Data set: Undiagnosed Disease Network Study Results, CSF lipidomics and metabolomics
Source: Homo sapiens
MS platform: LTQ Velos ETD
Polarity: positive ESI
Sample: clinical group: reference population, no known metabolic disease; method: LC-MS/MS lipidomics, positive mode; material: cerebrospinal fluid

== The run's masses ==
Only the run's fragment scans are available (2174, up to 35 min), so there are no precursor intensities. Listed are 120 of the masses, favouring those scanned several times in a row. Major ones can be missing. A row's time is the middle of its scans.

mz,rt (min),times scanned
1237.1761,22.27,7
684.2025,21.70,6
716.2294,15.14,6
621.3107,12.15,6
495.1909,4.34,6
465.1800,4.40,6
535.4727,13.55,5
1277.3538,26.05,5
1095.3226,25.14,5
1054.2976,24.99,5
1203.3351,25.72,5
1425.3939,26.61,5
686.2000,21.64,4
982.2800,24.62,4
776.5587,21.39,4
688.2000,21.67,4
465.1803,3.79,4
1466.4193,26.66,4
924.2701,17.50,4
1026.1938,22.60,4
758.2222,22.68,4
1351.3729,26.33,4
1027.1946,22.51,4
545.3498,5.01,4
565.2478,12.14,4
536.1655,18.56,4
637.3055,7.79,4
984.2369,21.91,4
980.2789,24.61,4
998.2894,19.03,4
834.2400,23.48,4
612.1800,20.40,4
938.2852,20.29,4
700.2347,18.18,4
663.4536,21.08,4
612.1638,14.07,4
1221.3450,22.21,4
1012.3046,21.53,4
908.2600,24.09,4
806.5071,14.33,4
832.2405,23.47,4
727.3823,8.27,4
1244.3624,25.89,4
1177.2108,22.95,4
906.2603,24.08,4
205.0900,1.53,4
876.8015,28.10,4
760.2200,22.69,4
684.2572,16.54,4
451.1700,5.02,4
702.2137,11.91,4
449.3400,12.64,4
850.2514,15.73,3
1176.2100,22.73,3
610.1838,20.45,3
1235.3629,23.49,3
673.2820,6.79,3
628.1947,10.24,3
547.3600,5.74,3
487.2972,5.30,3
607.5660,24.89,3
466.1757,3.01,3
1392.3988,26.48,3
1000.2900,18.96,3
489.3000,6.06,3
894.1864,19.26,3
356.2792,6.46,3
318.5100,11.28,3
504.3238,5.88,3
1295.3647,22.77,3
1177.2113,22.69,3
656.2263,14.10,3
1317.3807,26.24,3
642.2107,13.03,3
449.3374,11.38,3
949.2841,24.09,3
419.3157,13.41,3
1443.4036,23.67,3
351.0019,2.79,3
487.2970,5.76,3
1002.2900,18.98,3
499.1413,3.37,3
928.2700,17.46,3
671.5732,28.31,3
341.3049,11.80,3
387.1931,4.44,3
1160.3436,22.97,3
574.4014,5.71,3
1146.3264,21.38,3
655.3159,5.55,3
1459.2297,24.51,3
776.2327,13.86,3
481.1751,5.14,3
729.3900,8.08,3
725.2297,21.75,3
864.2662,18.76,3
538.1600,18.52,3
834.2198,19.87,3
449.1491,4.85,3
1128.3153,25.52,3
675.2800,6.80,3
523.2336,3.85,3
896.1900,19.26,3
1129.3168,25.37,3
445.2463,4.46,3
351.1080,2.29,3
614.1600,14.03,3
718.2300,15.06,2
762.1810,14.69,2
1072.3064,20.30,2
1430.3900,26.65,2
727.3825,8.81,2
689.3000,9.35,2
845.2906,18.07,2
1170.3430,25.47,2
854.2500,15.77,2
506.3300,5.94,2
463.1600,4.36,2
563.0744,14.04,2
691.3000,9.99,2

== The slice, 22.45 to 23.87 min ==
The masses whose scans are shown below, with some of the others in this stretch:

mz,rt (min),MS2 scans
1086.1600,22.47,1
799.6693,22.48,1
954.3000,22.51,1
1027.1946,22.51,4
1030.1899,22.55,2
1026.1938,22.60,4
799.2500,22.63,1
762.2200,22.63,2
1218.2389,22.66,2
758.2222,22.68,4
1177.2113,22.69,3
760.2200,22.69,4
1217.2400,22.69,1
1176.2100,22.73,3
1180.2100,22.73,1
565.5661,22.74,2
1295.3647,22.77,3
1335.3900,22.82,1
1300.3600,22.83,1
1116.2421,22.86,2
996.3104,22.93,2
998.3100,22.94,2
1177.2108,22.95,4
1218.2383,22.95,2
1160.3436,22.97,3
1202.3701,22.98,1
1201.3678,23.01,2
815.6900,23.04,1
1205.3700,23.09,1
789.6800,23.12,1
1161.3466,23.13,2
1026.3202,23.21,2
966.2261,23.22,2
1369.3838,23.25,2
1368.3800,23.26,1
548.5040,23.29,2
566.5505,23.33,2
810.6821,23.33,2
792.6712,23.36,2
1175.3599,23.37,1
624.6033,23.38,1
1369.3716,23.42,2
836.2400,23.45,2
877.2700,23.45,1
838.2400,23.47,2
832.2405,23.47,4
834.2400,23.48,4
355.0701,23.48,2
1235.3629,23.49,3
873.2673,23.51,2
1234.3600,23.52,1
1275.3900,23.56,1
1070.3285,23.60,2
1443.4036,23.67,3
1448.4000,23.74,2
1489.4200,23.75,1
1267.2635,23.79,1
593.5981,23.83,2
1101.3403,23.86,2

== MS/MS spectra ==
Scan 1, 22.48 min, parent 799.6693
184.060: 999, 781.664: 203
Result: Best ion formula, uncertain: C46H92N2O6P+. This scan alone may not settle the call.

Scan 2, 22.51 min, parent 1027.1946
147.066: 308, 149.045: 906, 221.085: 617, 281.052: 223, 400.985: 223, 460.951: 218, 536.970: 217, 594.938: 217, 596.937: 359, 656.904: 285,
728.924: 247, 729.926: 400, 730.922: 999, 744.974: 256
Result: Low-mass fragments fit 149.045 C5H9O5+, 147.066 C6H11O4+. No confident formula. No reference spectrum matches.

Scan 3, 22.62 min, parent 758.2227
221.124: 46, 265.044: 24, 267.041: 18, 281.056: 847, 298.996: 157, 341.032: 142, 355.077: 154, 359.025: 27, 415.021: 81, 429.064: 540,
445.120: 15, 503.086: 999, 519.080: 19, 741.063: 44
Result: Reads as siloxane background ion. This scan alone may not settle the call. Confidence 0.93.

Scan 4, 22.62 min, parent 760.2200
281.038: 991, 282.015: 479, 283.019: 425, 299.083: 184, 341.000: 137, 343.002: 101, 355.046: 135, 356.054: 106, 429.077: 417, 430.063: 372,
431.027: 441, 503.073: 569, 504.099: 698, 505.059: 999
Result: Reads as siloxane background ion. This scan alone may not settle the call. Confidence 0.93.

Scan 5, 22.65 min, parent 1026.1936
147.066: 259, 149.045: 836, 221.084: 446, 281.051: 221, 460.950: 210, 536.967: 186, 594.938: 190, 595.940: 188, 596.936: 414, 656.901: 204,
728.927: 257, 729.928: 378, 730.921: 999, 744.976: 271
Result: Low-mass fragments fit 149.045 C5H9O5+, 147.066 C6H11O4+. No confident formula. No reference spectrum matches.

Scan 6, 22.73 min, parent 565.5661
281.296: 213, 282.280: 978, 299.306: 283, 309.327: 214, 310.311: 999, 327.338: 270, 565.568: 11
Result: Likely N-[2-(hexadecanoylamino)ethyl]octadecanamide, CCCCCCCCCCCCCCCCCC(=O)NCCNC(=O)CCCCCCCCCCCCCCC or a close isomer (C36H72N2O2, [M+H]+). Confidence 0.73. Likely class: Fatty Acyls.
Peak formulas, by exact mass:
281.296: C18H37N2+
282.280: C18H36NO+
299.306: C18H39N2O+
309.327: C20H41N2+
310.311: C20H40NO+
327.338: C20H43N2O+
565.568: C36H73N2O2+ (precursor)

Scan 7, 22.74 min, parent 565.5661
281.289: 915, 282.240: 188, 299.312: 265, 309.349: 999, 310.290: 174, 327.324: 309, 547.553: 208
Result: Ion formula C36H73N2O2+; adduct and structure open. This scan alone may not settle the call. Much of the strong signal is not assigned to this ion.

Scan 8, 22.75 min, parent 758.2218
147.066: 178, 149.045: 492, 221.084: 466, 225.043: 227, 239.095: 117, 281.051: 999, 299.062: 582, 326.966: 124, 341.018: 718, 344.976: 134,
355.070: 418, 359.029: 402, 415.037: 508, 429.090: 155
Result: Low-mass fragments fit 149.045 C5H9O5+, 147.066 C6H11O4+. No confident formula. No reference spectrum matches.

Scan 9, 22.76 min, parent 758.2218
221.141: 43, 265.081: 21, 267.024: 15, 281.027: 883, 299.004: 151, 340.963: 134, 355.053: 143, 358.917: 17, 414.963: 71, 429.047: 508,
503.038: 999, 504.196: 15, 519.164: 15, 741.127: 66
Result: Reads as siloxane background ion. This scan alone may not settle the call. Confidence 0.93.

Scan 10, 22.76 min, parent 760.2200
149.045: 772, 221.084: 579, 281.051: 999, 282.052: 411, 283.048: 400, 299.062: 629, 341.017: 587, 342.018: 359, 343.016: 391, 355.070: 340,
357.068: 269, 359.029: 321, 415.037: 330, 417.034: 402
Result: Low-mass fragments fit 149.045 C5H9O5+. No confident formula. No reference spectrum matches.

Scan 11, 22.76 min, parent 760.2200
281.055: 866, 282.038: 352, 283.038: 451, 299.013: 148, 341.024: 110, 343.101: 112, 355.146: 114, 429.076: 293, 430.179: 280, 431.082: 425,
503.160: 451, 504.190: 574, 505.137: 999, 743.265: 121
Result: Reads as siloxane background ion. This scan alone may not settle the call. Confidence 0.93.

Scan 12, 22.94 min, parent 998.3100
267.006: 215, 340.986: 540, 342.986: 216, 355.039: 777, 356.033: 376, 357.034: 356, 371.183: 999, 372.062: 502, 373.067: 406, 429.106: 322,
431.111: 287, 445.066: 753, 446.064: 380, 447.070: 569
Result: Reads as siloxane background ion. This scan alone may not settle the call. Confidence 0.93.

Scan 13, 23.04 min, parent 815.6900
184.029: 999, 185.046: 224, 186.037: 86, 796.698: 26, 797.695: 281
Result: A weak lead: SM 42:2;O2, C47H93N2O6P, [M+H]+. What was isolated is the M+2 isotope of that ion. Confidence 0.59.

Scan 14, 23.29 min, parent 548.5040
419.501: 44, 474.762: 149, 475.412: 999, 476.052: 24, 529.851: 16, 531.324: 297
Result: Ion formula C35H66NO3+; adduct and structure open. This scan alone may not settle the call.

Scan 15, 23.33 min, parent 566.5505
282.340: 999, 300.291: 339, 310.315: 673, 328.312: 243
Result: Ion formula C36H72NO3+; adduct and structure open. Much of the strong signal is not assigned to this ion.

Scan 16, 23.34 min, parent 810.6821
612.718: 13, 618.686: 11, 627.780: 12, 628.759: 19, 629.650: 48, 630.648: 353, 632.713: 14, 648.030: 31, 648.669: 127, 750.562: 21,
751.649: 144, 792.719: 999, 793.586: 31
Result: Best ion formula, uncertain: C48H92NO8+. Much of the strong signal is not assigned to this ion.

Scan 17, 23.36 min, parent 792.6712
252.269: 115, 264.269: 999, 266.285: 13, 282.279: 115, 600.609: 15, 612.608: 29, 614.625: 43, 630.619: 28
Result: Likely the lipid HexCer 42:2;O2 (C48H91NO8, [M+H-H2O]+). Confidence 0.73.
Peak formulas, by exact mass:
252.269: C17H34N+
264.269: C18H34N+
282.279: C18H36NO+
614.625: C42H80NO+

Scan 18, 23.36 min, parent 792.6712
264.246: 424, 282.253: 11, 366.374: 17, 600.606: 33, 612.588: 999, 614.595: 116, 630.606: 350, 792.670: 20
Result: Best ion formula, uncertain: C48H90NO7+.

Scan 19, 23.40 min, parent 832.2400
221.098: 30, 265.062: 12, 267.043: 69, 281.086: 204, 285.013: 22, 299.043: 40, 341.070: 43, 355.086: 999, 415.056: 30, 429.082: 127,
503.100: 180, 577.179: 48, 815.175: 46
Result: Reads as siloxane background ion. This scan alone may not settle the call. Confidence 0.93.

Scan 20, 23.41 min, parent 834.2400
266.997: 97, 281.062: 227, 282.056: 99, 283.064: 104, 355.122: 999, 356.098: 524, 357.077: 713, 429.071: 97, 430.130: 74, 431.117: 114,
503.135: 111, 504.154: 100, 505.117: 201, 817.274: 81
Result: Reads as siloxane background ion. This scan alone may not settle the call. Confidence 0.93.

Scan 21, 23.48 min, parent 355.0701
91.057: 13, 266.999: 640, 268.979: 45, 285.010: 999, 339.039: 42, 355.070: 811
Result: Reads as siloxane background ion. Confidence 0.95.

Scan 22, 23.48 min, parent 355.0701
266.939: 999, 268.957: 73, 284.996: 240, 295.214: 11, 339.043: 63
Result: Reads as siloxane background ion. This scan alone may not settle the call. Confidence 0.93.

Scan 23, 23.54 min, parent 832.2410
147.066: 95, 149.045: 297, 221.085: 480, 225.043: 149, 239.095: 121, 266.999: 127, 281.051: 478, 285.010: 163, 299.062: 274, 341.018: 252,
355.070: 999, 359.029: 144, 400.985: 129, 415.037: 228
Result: Low-mass fragments fit 149.045 C5H9O5+, 147.066 C6H11O4+. No confident formula. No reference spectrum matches.

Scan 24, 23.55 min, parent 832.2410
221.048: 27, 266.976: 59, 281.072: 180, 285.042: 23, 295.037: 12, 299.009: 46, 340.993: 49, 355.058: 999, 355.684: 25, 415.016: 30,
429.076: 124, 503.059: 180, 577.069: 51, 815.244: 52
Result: Reads as siloxane background ion. This scan alone may not settle the call. Confidence 0.93.

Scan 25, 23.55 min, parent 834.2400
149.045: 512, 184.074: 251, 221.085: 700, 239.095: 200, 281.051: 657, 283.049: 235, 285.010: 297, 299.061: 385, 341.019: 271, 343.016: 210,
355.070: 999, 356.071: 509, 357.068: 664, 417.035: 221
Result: Low-mass fragments fit 149.045 C5H9O5+. No confident formula. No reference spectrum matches.

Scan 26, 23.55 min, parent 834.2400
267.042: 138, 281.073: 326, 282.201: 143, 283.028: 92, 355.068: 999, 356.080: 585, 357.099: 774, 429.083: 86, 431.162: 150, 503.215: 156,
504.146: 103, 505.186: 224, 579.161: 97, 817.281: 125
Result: Reads as siloxane background ion. This scan alone may not settle the call. Confidence 0.93.

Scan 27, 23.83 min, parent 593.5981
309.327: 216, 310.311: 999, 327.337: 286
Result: Likely CCCCCCCCCCCCCCCCCC(=O)NCCNC(=O)CCCCCCCCCCCCCCCCC or a close isomer (C38H76N2O2, [M+H]+). Confidence 0.75. Likely class: Fatty Acyls.
Peak formulas, by exact mass:
309.327: C20H41N2+
310.311: C20H40NO+
327.337: C20H43N2O+

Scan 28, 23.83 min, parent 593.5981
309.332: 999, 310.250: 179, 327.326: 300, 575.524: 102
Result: Best ion formula, uncertain: C38H77N2O2+. Much of the strong signal is not assigned to this ion.

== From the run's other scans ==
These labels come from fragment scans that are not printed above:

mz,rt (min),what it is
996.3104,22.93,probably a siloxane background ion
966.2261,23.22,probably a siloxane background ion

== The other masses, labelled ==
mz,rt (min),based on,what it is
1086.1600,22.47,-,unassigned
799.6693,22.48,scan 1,tentatively C46H92N2O6P+
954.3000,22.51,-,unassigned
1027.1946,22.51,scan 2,unassigned
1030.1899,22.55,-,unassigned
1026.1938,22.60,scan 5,unassigned
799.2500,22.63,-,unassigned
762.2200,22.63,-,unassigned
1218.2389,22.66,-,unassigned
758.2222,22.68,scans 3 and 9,probably a siloxane background ion
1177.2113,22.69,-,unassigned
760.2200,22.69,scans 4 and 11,probably a siloxane background ion
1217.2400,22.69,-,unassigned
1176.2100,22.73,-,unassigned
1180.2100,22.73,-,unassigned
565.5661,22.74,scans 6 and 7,"likely N-[2-(hexadecanoylamino)ethyl]octadecanamide or an isomer, C36H72N2O2 [M+H]+, usually a lab contaminant"
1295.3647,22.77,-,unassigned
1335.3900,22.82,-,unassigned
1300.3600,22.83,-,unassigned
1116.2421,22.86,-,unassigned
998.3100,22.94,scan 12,probably a siloxane background ion
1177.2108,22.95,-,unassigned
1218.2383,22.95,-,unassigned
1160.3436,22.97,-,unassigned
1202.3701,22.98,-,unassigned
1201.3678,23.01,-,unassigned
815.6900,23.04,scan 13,perhaps an isotope peak of C47H94N2O6P+
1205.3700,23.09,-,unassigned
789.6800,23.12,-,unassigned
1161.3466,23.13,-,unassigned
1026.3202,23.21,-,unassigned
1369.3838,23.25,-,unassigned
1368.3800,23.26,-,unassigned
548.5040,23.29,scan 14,probably C35H66NO3+
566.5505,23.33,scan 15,probably C36H72NO3+ (the spectrum may be mixed)
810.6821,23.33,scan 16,tentatively C48H92NO8+ (the spectrum may be mixed)
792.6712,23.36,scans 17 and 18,"likely HexCer 42:2;O2, C48H91NO8 [M+H-H2O]+"
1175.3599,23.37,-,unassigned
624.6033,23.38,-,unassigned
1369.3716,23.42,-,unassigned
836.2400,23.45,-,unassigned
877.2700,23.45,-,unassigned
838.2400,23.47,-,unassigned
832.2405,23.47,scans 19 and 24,probably a siloxane background ion
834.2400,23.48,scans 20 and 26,probably a siloxane background ion
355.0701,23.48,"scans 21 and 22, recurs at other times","probably a siloxane background ion (perhaps background, or a peak's tail)"
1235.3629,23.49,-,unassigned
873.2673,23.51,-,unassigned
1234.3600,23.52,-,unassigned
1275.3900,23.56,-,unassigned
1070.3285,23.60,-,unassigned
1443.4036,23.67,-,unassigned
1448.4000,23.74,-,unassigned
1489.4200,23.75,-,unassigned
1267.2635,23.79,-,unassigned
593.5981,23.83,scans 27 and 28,"likely CCCCCCCCCCCCCCCCCC(=O)NCCNC(=O)CCCCCCCCCCCCCCCCC or an isomer, C38H76N2O2 [M+H]+, usually a lab contaminant"
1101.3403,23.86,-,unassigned